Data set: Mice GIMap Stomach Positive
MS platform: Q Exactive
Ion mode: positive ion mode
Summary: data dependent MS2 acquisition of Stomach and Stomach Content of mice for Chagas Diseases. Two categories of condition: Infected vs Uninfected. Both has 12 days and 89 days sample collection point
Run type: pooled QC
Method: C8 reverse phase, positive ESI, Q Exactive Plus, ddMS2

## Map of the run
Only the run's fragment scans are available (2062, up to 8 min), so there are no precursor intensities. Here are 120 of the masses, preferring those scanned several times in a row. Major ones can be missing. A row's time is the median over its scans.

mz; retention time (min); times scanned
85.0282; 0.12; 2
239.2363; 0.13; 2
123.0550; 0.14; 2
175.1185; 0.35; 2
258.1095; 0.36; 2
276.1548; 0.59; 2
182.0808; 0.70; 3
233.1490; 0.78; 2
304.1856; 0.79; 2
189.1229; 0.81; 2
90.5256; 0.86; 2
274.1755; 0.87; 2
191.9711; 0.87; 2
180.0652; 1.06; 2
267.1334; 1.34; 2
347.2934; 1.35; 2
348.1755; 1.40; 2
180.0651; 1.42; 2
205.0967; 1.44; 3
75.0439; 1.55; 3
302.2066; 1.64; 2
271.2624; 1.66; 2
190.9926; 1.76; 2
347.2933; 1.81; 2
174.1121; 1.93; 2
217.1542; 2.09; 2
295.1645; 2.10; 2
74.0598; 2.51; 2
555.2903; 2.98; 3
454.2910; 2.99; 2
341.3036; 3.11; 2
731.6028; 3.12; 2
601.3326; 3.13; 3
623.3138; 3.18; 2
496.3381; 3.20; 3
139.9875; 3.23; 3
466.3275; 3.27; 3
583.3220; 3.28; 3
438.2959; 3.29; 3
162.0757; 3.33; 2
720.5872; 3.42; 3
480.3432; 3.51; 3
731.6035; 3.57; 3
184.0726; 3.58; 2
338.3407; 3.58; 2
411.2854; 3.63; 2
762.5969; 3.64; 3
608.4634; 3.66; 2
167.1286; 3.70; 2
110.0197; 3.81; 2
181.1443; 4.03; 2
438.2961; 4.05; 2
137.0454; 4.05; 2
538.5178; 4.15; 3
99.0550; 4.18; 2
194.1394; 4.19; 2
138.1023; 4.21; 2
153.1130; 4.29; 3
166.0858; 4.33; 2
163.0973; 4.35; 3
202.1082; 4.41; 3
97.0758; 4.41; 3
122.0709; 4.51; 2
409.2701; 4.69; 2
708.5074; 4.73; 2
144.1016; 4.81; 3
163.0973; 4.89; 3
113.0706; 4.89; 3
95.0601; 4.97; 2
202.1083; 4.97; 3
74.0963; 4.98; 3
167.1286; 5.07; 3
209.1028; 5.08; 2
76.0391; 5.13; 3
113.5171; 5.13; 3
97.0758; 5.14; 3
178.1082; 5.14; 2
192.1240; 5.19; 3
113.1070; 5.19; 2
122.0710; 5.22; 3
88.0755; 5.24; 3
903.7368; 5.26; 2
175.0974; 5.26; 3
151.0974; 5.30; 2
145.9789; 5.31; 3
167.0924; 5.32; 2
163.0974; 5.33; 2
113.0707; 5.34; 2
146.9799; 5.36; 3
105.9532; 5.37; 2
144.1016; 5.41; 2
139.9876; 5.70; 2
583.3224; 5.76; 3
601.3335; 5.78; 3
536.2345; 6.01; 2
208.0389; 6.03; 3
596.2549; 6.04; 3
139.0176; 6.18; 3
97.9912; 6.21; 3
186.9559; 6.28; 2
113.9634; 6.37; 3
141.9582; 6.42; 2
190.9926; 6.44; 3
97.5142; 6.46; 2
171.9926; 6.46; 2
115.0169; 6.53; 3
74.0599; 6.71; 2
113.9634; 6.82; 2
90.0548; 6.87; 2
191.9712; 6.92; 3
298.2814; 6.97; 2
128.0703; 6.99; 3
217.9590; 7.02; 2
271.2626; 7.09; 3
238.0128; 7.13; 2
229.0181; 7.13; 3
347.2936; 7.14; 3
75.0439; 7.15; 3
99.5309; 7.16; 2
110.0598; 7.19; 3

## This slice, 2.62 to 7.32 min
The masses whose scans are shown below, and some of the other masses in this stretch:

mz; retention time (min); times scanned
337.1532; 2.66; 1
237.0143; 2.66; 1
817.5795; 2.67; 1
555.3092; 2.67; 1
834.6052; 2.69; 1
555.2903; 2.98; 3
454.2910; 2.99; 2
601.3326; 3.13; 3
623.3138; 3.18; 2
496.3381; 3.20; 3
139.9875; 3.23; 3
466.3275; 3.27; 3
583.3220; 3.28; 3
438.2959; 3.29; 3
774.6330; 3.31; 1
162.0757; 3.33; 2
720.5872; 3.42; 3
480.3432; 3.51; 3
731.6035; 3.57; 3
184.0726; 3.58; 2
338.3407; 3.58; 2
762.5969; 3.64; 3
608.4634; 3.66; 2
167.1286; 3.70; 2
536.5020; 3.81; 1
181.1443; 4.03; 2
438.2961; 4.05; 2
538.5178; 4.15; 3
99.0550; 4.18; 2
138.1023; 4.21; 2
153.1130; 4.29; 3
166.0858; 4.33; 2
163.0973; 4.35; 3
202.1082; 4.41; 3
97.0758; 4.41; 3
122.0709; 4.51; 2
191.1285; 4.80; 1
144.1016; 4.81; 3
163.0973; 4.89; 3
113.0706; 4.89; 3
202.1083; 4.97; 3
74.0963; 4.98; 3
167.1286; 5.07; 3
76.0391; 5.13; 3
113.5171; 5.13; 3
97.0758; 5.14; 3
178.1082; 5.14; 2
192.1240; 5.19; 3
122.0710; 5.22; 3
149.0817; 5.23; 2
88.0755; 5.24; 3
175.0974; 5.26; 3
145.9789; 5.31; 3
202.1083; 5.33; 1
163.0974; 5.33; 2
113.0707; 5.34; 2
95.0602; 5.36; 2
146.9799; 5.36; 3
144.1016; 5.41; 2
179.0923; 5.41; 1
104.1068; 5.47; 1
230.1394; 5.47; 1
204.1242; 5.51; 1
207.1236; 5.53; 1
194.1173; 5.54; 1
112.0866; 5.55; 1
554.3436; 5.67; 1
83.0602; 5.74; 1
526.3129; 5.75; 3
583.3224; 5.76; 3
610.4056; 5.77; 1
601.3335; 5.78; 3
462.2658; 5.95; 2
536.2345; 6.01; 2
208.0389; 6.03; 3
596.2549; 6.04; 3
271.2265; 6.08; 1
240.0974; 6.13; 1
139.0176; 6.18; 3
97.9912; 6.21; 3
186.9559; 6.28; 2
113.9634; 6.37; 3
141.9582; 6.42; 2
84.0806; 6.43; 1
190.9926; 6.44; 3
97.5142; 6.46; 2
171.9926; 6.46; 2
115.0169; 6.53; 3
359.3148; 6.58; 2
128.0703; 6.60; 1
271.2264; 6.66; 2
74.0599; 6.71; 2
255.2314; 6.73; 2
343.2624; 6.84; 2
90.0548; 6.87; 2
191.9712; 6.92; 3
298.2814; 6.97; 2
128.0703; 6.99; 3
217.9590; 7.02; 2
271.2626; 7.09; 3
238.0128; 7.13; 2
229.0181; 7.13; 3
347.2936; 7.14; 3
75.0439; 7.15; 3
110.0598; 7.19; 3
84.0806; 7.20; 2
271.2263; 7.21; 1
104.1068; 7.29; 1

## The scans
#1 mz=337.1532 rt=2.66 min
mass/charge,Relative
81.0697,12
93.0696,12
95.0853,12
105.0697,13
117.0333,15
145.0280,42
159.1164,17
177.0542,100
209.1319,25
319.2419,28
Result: [M+H]+ of C20H20N2O3; best candidate, uncertain: COc1cc(C=CC(=O)NCCc2c[nH]c3ccccc23)ccc1O.
Annotated peaks: 209.1319 C16H17+; 177.0542 C10H9O3+; 159.1164 C12H15+; 145.0280 C9H5O2+; 117.0333 C8H5O+; 105.0697 C8H9+; 95.0853 C7H11+; 93.0696 C7H9+; 81.0697 C6H9+
Structure candidates for C20H20N2O3 [M+H]+, most likely first: COc1cc(C=CC(=O)NCCc2c[nH]c3ccccc23)ccc1O (0.55); none of these (0.45)

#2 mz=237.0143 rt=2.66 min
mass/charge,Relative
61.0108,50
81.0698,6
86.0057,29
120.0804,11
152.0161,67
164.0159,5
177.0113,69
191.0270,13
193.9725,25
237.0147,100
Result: [M+H]+ of C10H8N2OS2; best candidate, uncertain: 2-(4,5-dihydro-1,3-thiazol-2-yl)-1,3-benzothiazol-6-ol, Oc1ccc2nc(C3=NCCS3)sc2c1. Likely class: Benzothiazoles.
Annotated peaks: 237.0147 precursor; 191.0270 C9H7N2OS+; 177.0113 C8H5N2OS+; 164.0159 C8H6NOS+; 152.0161 C7H6NOS+; 86.0057 C3H4NS+; 61.0108 C2H5S+
Structure candidates for C10H8N2OS2 [M+H]+, most likely first: 2-(4,5-dihydro-1,3-thiazol-2-yl)-1,3-benzothiazol-6-ol, Oc1ccc2nc(C3=NCCS3)sc2c1 (0.52); 2-(4,5-dihydro-1,3-thiazol-2-yl)-1,2-benzothiazol-3-one, O=c1c2ccccc2sn1C1=NCCS1 (0.04); 2-(4,5-dihydro-1,3-thiazol-2-yl)-1,3-benzothiazol-4-ol, Oc1cccc2sc(C3=NCCS3)nc12 (0.04); none of these (0.40)

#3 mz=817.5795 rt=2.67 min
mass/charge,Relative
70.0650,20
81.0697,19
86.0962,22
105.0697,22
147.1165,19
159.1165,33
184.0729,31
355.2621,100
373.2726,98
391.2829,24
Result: Fragments with one fitting formula: 159.1165 C12H15+, 147.1165 C11H15+, 105.0697 C8H9+, 86.0962 C5H12N+, 81.0697 C6H9+, 70.0650 C4H8N+. Commonly read as 70.0650 (proline immonium), though other structures fit.

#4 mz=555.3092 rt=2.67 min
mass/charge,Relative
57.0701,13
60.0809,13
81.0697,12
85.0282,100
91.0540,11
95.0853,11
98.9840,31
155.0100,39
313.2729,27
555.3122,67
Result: Fragments with one fitting formula: 95.0853 C7H11+, 91.0540 C7H7+, 85.0282 C4H5O2+, 81.0697 C6H9+, 60.0809 C3H10N+, 57.0701 C4H9+. Commonly read as 85.0282 (the acylcarnitine marker), though other structures fit.

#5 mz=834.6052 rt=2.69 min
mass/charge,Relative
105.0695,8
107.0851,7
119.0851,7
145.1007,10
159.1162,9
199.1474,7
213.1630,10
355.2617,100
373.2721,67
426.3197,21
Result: [2M+NH4]+ of C24H40O5; best candidate, uncertain: cholic acid, CC(CCC(=O)O)C1CCC2C3C(O)CC4CC(O)CCC4(C)C3CC(O)C12C. Likely class: Steroids and steroid derivatives. Another ion of the same compound would help confirm this.
Annotated peaks: 426.3197 C24H44NO5+; 373.2721 C24H37O3+; 355.2617 C24H35O2+; 213.1630 C16H21+; 199.1474 C15H19+; 159.1162 C12H15+; 145.1007 C11H13+; 119.0851 C9H11+; 107.0851 C8H11+; 105.0695 C8H9+

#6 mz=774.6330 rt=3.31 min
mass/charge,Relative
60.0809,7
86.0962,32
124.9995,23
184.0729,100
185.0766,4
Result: [M+H]+ of PC O-36:1, C44H88NO7P (rule-based lipid annotation).
Annotated peaks: 184.0729 C5H15NO4P+; 124.9995 C2H6O4P+; 86.0962 C5H12N+; 60.0809 C3H10N+

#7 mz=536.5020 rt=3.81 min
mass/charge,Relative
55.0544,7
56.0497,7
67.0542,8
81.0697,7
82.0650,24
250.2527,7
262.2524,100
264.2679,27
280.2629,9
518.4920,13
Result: C34H66NO3+; most likely C34H65NO3 as [M+H]+. No structure assigned. Likely class: Sphingolipids.
Annotated peaks: 518.4920 C34H64NO2+; 280.2629 C18H34NO+; 264.2679 C18H34N+; 262.2524 C18H32N+; 250.2527 C17H32N+; 82.0650 C5H8N+; 81.0697 C6H9+; 67.0542 C5H7+; 56.0497 C3H6N+; 55.0544 C4H7+

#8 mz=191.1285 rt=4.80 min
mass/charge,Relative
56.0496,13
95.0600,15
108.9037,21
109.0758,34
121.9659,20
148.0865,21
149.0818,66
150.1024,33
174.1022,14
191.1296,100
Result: Ion formula C10H15N4+; adduct and structure open.
Annotated peaks: 191.1296 precursor; 174.1022 C10H12N3+; 150.1024 C8H12N3+; 149.0818 C7H9N4+; 148.0865 C8H10N3+; 109.0758 C6H9N2+; 95.0600 C5H7N2+; 56.0496 C3H6N+

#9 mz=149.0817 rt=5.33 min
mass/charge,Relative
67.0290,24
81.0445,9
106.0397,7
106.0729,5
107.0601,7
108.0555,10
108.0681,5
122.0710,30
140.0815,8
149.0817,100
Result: Ion formula C7H9N4+; adduct and structure open.
Annotated peaks: 149.0817 precursor; 122.0710 C6H8N3+; 108.0681 C6H8N2+•; 108.0555 C5H6N3+; 107.0601 C6H7N2+; 106.0397 C5H4N3+; 81.0445 C4H5N2+; 67.0290 C3H3N2+

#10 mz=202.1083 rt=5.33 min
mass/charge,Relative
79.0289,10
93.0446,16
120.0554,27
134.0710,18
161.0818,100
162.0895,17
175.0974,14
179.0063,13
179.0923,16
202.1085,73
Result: Ion formula C10H12N5+; adduct and structure open.
Annotated peaks: 202.1085 precursor; 175.0974 C9H11N4+; 162.0895 C8H10N4+•; 161.0818 C8H9N4+; 134.0710 C7H8N3+; 120.0554 C6H6N3+; 93.0446 C5H5N2+; 79.0289 C4H3N2+

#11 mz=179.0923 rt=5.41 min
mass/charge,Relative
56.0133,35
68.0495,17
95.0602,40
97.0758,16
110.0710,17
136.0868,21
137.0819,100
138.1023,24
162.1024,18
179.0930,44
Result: Ion formula C8H11N4O+; adduct and structure open.
Annotated peaks: 179.0930 precursor; 137.0819 C6H9N4+; 136.0868 C7H10N3+; 110.0710 C5H8N3+; 97.0758 C5H9N2+; 95.0602 C5H7N2+; 68.0495 C4H6N+; 56.0133 C2H2NO+

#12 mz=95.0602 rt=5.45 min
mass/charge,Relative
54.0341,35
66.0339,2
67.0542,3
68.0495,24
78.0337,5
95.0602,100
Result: Ion formula C5H7N2+; adduct and structure open. Likely class: Organonitrogen compounds.
Annotated peaks: 95.0602 precursor; 78.0337 C5H4N+; 68.0495 C4H6N+; 66.0339 C4H4N+; 54.0341 C3H4N+

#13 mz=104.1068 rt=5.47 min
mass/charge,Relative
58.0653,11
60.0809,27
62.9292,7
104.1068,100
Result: Best structure, with high confidence: Choline, C[N+](C)(C)CCO (C5H14NO, [M]+). Likely class: Organonitrogen compounds.
Annotated peaks: 104.1068 precursor; 60.0809 C3H10N+ protonated trimethylamine; 58.0653 C3H8N+ dimethyliminium
Structure candidates for C5H14NO [M]+, most likely first: Choline, C[N+](C)(C)CCO (0.92); none of these (0.08)

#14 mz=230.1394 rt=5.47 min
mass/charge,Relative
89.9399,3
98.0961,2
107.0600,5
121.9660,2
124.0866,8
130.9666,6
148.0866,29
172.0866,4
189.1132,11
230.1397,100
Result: Ion formula C12H16N5+; adduct and structure open. Likely class: Diazines.
Annotated peaks: 230.1397 precursor; 189.1132 C10H13N4+; 172.0866 C10H10N3+; 148.0866 C8H10N3+; 124.0866 C6H10N3+; 107.0600 C6H7N2+; 98.0961 C6H12N+

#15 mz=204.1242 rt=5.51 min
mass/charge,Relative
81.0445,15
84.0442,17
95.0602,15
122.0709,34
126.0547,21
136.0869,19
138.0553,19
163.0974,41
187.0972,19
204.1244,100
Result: Ion formula C10H14N5+; adduct and structure open.
Annotated peaks: 204.1244 precursor; 187.0972 C10H11N4+; 163.0974 C8H11N4+; 136.0869 C7H10N3+; 122.0709 C6H8N3+; 95.0602 C5H7N2+; 81.0445 C4H5N2+

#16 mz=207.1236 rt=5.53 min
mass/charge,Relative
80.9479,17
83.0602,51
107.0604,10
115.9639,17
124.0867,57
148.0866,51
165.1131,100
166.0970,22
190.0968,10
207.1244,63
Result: C10H15N4O+; most likely C10H14N4O as [M+H]+. No structure assigned.
Annotated peaks: 207.1244 precursor; 190.0968 C10H12N3O+; 166.0970 C8H12N3O+; 165.1131 C8H13N4+; 148.0866 C8H10N3+; 124.0867 C6H10N3+; 107.0604 C6H7N2+; 83.0602 C4H7N2+

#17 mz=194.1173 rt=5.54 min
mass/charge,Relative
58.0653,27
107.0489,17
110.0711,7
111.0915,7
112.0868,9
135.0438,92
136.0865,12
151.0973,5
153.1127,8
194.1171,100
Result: C11H16NO2+; most likely C11H15NO2 as [M+H]+. No structure assigned.
Annotated peaks: 194.1171 precursor; 135.0438 C8H7O2+; 107.0489 C7H7O+; 58.0653 C3H8N+

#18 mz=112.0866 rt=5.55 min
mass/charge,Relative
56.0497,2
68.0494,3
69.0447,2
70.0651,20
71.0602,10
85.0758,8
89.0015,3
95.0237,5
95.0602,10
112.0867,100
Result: Ion formula C5H10N3+; adduct and structure open.
Annotated peaks: 112.0867 precursor; 95.0602 C5H7N2+; 85.0758 C4H9N2+; 71.0602 C3H7N2+; 70.0651 C4H8N+; 69.0447 C3H5N2+; 68.0494 C4H6N+; 56.0497 C3H6N+

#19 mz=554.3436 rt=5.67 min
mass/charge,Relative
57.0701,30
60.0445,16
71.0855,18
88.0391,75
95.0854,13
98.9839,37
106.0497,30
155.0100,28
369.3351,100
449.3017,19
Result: Lipid LPS 20:0 (C26H52NO9P, [M+H]+); chains and positions are not fixed.
Annotated peaks: 449.3017 C23H46O6P+; 369.3351 C23H45O3+; 155.0100 C3H8O5P+; 106.0497 C3H8NO3+; 98.9839 H4O4P+; 95.0854 C7H11+; 88.0391 C3H6NO2+; 71.0855 C5H11+; 60.0445 C2H6NO+; 57.0701 C4H9+

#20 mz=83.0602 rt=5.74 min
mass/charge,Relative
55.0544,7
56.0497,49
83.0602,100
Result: C4H7N2+; most likely C4H6N2 as [M+H]+. No structure assigned.
Annotated peaks: 83.0602 precursor; 56.0497 C3H6N+
Structure candidates for C4H6N2 [M+H]+, most likely first: Fomepizole, Cc1cn[nH]c1 (0.35); 1-Methylimidazole, Cn1ccnc1 (0.12); 4-methylimidazole, Cc1cnc[nH]1 (0.08); none of these (0.45)

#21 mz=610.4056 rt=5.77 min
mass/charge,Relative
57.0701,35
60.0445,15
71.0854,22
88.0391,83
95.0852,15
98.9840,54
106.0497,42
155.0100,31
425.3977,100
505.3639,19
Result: Lipid LPS 24:0 (C30H60NO9P, [M+H]+); chains and positions are not fixed.
Annotated peaks: 505.3639 C27H54O6P+; 425.3977 C27H53O3+; 155.0100 C3H8O5P+; 106.0497 C3H8NO3+; 98.9840 H4O4P+; 95.0852 C7H11+; 88.0391 C3H6NO2+; 71.0854 C5H11+; 60.0445 C2H6NO+; 57.0701 C4H9+

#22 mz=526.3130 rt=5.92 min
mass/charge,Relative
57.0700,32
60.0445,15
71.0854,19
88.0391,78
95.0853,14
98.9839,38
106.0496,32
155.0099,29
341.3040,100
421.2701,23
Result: Lipid LPS 18:0 (C24H48NO9P, [M+H]+); chains and positions are not fixed.
Annotated peaks: 421.2701 C21H42O6P+; 341.3040 C21H41O3+; 155.0099 C3H8O5P+; 106.0496 C3H8NO3+; 98.9839 H4O4P+; 95.0853 C7H11+; 88.0391 C3H6NO2+; 71.0854 C5H11+; 60.0445 C2H6NO+; 57.0700 C4H9+

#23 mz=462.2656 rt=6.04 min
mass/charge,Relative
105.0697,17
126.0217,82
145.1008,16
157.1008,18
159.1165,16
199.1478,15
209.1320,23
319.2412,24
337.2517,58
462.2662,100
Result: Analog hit: Taurocholic acid | CC(CCC(=O)NCCS(=O)(=O)O)C1CCC2C3C(O)CC4CC(O)CCC4(C)C3CC(O)C12C | [M+H-2H2O]+ | delta -18.0106 | -H2O. Ion formula C26H40NO4S+. The formula is firmer than the structure.
Annotated peaks: 462.2662 precursor; 337.2517 C24H33O+; 319.2412 C24H31+; 209.1320 C16H17+; 199.1478 C15H19+; 159.1165 C12H15+; 157.1008 C12H13+; 145.1008 C11H13+; 126.0217 C2H8NO3S+; 105.0697 C8H9+

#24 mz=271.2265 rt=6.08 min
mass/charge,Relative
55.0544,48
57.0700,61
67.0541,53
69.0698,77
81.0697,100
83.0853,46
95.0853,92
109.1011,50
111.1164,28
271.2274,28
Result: Level 3: related to the [M+H]+ ion of 8-hydroxy-8-(3-octyloxiran-2-yl)octanoic acid, CCCCCCCCC1OC1C(O)CCCCCCC(=O)O, with -C2H4O (-44.0262 Da). That gives C16H30O3 ([M+H]+). The formula is firmer than the structure.
Annotated peaks: 271.2274 precursor; 111.1164 C8H15+; 109.1011 C8H13+; 95.0853 C7H11+; 83.0853 C6H11+; 81.0697 C6H9+; 69.0698 C5H9+; 67.0541 C5H7+; 57.0700 C4H9+; 55.0544 C4H7+

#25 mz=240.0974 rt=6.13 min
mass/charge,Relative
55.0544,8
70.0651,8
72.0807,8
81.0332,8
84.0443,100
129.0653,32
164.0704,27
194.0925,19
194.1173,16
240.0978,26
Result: Tentative composition C10H14N3O4+.
Annotated peaks: 240.0978 precursor; 194.0925 C9H12N3O2+; 164.0704 C9H10NO2+; 129.0653 C5H9N2O2+; 84.0443 C4H6NO+; 81.0332 C5H5O+; 72.0807 C4H10N+; 70.0651 C4H8N+; 55.0544 C4H7+
Structure candidates for C10H13N3O4 [M+H]+, most likely first: N-(2,6-dioxopiperidin-3-yl)-5-oxopyrrolidine-2-carboxamide, O=C1CCC(NC(=O)C2CCC(=O)N2)C(=O)N1 (0.26); none of these (0.74)

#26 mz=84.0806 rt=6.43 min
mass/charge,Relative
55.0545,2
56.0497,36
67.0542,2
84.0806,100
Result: Ion formula C5H10N+; adduct and structure open.
Annotated peaks: 84.0806 precursor; 67.0542 C5H7+; 56.0497 C3H6N+; 55.0545 C4H7+

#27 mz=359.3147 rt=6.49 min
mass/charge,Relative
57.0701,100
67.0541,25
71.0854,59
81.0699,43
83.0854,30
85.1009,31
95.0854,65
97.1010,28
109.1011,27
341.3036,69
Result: C21H43O4+; most likely C21H42O4 as [M+H]+. No structure assigned. Likely class: Glycerolipids.
Annotated peaks: 341.3036 C21H41O3+; 109.1011 C8H13+; 97.1010 C7H13+; 95.0854 C7H11+; 85.1009 C6H13+; 83.0854 C6H11+; 81.0699 C6H9+; 71.0854 C5H11+; 67.0541 C5H7+; 57.0701 C4H9+

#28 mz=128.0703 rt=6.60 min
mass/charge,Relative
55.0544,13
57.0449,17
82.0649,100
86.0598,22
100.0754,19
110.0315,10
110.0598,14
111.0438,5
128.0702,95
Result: Ion formula C6H10NO2+; adduct and structure open.
Annotated peaks: 128.0702 precursor; 111.0438 C6H7O2+; 110.0598 C6H8NO+; 100.0754 C5H10NO+; 86.0598 C4H8NO+; 82.0649 C5H8N+; 55.0544 C4H7+

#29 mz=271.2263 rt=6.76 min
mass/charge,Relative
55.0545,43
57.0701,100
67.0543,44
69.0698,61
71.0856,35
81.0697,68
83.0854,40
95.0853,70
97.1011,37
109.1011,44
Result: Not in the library, but it fragments like FA 14:1 offset by +44.0262 = +C2H4O. Ion C16H31O3+, neutral C16H30O3. Treat the relationship as a lead only.
Annotated peaks: 109.1011 C8H13+; 97.1011 C7H13+; 95.0853 C7H11+; 83.0854 C6H11+; 81.0697 C6H9+; 71.0856 C5H11+; 69.0698 C5H9+; 67.0543 C5H7+; 57.0701 C4H9+; 55.0545 C4H7+

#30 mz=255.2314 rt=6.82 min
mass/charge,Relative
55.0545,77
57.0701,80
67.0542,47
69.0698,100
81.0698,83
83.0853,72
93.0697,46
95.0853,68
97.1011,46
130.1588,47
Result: Ion formula C16H31O2+; adduct and structure open. Likely class: Fatty Acyls.
Annotated peaks: 97.1011 C7H13+; 95.0853 C7H11+; 93.0697 C7H9+; 83.0853 C6H11+; 81.0698 C6H9+; 69.0698 C5H9+; 67.0542 C5H7+; 57.0701 C4H9+; 55.0545 C4H7+

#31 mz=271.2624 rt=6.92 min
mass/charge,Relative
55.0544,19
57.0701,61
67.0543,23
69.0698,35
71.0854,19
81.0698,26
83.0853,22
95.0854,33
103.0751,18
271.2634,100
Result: C17H35O2+; most likely C17H34O2 as [M+H]+. No structure assigned. Likely class: Fatty Acyls.
Annotated peaks: 271.2634 precursor; 103.0751 C5H11O2+; 95.0854 C7H11+; 83.0853 C6H11+; 81.0698 C6H9+; 71.0854 C5H11+; 69.0698 C5H9+; 67.0543 C5H7+; 57.0701 C4H9+; 55.0544 C4H7+

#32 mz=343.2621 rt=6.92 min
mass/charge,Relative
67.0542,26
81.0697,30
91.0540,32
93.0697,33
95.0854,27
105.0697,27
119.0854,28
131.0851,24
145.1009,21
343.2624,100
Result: Ion formula C23H35O2+; adduct and structure open. Likely class: Fatty Acyls.
Annotated peaks: 343.2624 precursor; 145.1009 C11H13+; 131.0851 C10H11+; 119.0854 C9H11+; 105.0697 C8H9+; 95.0854 C7H11+; 93.0697 C7H9+; 91.0540 C7H7+; 81.0697 C6H9+; 67.0542 C5H7+

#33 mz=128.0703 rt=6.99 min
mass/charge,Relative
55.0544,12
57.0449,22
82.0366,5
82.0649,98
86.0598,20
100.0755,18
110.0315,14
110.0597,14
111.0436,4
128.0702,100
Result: Ion formula C6H10NO2+; adduct and structure open.
Annotated peaks: 128.0702 precursor; 111.0436 C6H7O2+; 110.0597 C6H8NO+; 100.0755 C5H10NO+; 86.0598 C4H8NO+; 82.0649 C5H8N+; 55.0544 C4H7+

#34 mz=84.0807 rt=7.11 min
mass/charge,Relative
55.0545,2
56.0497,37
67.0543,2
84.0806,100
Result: Ion formula C5H10N+; adduct and structure open.
Annotated peaks: 84.0806 precursor; 67.0543 C5H7+; 56.0497 C3H6N+; 55.0545 C4H7+

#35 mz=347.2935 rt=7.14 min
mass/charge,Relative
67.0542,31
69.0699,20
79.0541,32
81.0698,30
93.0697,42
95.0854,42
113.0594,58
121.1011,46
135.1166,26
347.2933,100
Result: Ion formula C23H39O2+; adduct and structure open.
Annotated peaks: 347.2933 precursor; 135.1166 C10H15+; 121.1011 C9H13+; 113.0594 C6H9O2+; 95.0854 C7H11+; 93.0697 C7H9+; 81.0698 C6H9+; 79.0541 C6H7+; 69.0699 C5H9+; 67.0542 C5H7+

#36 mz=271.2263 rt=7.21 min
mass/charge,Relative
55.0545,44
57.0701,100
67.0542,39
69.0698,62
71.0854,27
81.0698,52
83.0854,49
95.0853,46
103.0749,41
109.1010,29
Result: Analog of FA 14:1; mass difference +44.0262, +C2H4O. That gives C16H30O3 ([M+H]+). The scaffold is a hypothesis.
Annotated peaks: 109.1010 C8H13+; 103.0749 C5H11O2+; 95.0853 C7H11+; 83.0854 C6H11+; 81.0698 C6H9+; 71.0854 C5H11+; 69.0698 C5H9+; 67.0542 C5H7+; 57.0701 C4H9+; 55.0545 C4H7+

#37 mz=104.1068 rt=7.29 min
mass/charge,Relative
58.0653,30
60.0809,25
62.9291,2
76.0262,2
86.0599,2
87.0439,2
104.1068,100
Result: Best structure, with high confidence: Choline, C[N+](C)(C)CCO (C5H14NO, [M]+). Likely class: Organonitrogen compounds.
Annotated peaks: 104.1068 precursor; 60.0809 C3H10N+ protonated trimethylamine; 58.0653 C3H8N+ dimethyliminium
Structure candidates for C5H14NO [M]+, most likely first: Choline, C[N+](C)(C)CCO (0.97); none of these (0.03)

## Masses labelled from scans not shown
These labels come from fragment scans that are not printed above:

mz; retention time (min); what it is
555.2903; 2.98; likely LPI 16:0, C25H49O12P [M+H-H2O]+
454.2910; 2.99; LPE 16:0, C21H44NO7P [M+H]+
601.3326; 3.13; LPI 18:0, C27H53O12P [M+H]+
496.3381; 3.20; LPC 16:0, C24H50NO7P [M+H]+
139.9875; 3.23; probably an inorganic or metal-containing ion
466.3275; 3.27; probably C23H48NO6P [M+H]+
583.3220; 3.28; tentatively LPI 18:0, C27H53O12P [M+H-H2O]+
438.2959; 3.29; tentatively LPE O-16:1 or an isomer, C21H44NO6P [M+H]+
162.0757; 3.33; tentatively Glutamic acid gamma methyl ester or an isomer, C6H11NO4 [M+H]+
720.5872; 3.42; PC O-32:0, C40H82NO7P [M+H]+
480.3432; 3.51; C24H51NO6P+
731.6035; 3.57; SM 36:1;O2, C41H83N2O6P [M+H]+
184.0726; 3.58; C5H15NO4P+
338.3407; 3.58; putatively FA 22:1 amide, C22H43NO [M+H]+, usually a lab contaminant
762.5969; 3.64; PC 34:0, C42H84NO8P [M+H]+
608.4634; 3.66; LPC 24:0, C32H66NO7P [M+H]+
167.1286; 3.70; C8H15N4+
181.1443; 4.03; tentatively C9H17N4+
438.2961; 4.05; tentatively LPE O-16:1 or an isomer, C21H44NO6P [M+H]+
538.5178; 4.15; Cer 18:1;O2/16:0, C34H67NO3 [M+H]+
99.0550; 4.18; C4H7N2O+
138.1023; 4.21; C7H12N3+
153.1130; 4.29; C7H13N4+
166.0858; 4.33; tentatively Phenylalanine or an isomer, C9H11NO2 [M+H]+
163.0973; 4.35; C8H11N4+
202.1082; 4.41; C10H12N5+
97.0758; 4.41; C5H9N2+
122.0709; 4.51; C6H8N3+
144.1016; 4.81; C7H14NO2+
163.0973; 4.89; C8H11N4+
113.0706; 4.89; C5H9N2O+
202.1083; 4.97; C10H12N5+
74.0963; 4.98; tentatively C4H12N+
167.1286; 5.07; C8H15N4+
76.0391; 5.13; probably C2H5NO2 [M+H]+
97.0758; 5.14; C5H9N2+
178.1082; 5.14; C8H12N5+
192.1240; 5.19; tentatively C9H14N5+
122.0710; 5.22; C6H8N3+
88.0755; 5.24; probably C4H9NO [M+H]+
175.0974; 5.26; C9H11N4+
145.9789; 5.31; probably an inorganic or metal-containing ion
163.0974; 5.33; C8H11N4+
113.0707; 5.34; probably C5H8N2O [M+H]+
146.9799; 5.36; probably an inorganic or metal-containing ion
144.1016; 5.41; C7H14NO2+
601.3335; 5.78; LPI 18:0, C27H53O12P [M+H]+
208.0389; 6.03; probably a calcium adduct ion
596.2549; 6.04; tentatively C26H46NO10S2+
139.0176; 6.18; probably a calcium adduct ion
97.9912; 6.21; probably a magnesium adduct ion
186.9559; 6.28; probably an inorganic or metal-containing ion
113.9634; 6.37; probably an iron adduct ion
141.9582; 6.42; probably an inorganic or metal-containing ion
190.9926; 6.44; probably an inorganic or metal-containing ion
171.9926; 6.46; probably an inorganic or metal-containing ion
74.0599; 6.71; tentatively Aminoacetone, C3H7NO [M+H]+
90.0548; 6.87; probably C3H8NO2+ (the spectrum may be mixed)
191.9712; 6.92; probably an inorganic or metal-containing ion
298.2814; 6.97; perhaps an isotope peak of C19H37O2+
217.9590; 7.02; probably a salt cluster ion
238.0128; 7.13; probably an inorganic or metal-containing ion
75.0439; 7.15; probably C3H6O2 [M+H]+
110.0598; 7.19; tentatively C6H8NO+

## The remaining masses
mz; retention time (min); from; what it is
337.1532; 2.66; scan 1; tentatively COc1cc(C=CC(=O)NCCc2c[nH]c3ccccc23)ccc1O, C20H20N2O3 [M+H]+
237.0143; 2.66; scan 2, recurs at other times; tentatively 2-(4,5-dihydro-1,3-thiazol-2-yl)-1,3-benzothiazol-6-ol, C10H8N2OS2 [M+H]+ (perhaps background, or a peak's tail)
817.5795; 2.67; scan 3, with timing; probably [2M+H]+ of the molecule that gives 834.6052 (tentatively cholic acid)
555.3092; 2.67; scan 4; unknown
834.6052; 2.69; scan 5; tentatively cholic acid, C24H40O5 [2M+NH4]+
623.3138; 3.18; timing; probably [M+Na]+ of the molecule that gives 601.3326 (LPI 18:0)
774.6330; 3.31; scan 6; PC O-36:1, C44H88NO7P [M+H]+
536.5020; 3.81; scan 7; probably C34H65NO3 [M+H]+
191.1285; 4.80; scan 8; C10H15N4+
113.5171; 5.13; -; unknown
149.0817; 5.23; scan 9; C7H9N4+
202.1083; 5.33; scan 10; C10H12N5+
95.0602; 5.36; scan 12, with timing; probably [M+H-H2O]+ of the molecule that gives 113.0707 (C5H8N2O)
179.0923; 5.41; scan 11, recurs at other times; C8H11N4O+ (perhaps background, or a peak's tail)
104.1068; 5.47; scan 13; Choline, C5H14NO [M]+
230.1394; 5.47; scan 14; C12H16N5+
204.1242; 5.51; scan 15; C10H14N5+
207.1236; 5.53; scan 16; probably C10H14N4O [M+H]+
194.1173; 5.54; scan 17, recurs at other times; probably C11H15NO2 [M+H]+ (perhaps background, or a peak's tail)
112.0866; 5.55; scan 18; C5H10N3+
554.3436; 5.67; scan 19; LPS 20:0, C26H52NO9P [M+H]+
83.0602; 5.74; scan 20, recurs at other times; probably C4H6N2 [M+H]+ (perhaps background, or a peak's tail)
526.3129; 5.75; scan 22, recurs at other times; LPS 18:0, C24H48NO9P [M+H]+ (perhaps background, or a peak's tail)
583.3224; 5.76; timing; probably [M+H-H2O]+ of the molecule that gives 601.3335 (LPI 18:0)
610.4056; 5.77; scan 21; LPS 24:0, C30H60NO9P [M+H]+
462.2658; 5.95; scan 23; C26H40NO4S+
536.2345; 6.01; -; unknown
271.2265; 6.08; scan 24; probably C16H30O3 [M+H]+
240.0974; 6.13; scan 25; tentatively C10H14N3O4+
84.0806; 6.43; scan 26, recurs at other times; C5H10N+ (perhaps background, or a peak's tail)
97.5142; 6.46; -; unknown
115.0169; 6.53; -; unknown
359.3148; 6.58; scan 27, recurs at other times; probably C21H42O4 [M+H]+ (perhaps background, or a peak's tail)
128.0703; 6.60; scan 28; C6H10NO2+
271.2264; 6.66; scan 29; C16H31O3+
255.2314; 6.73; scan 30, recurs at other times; C16H31O2+ (perhaps background, or a peak's tail)
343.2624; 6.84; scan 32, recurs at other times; C23H35O2+ (perhaps background, or a peak's tail)
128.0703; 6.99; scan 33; C6H10NO2+
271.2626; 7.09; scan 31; probably C17H34O2 [M+H]+
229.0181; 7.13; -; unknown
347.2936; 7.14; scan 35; C23H39O2+
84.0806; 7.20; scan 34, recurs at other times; C5H10N+ (perhaps background, or a peak's tail)
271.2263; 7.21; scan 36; probably C16H30O3 [M+H]+
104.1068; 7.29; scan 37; Choline, C5H14NO [M]+

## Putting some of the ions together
- At 2.69 min, 2 masses probably come from one molecule, tentatively cholic acid (C24H40O5): 834.6052 [2M+NH4]+ and 817.5795 [2M+H]+.
- At 3.13 min, 2 masses probably come from one molecule, LPI 18:0 (C27H53O12P): 601.3326 [M+H]+ and 623.3138 [M+Na]+.
- At 5.34 min, 2 masses probably come from one molecule, C5H8N2O: 113.0707 [M+H]+ and 95.0602 [M+H-H2O]+.
- At 5.78 min, 2 masses probably come from one molecule, LPI 18:0 (C27H53O12P): 601.3335 [M+H]+ and 583.3224 [M+H-H2O]+.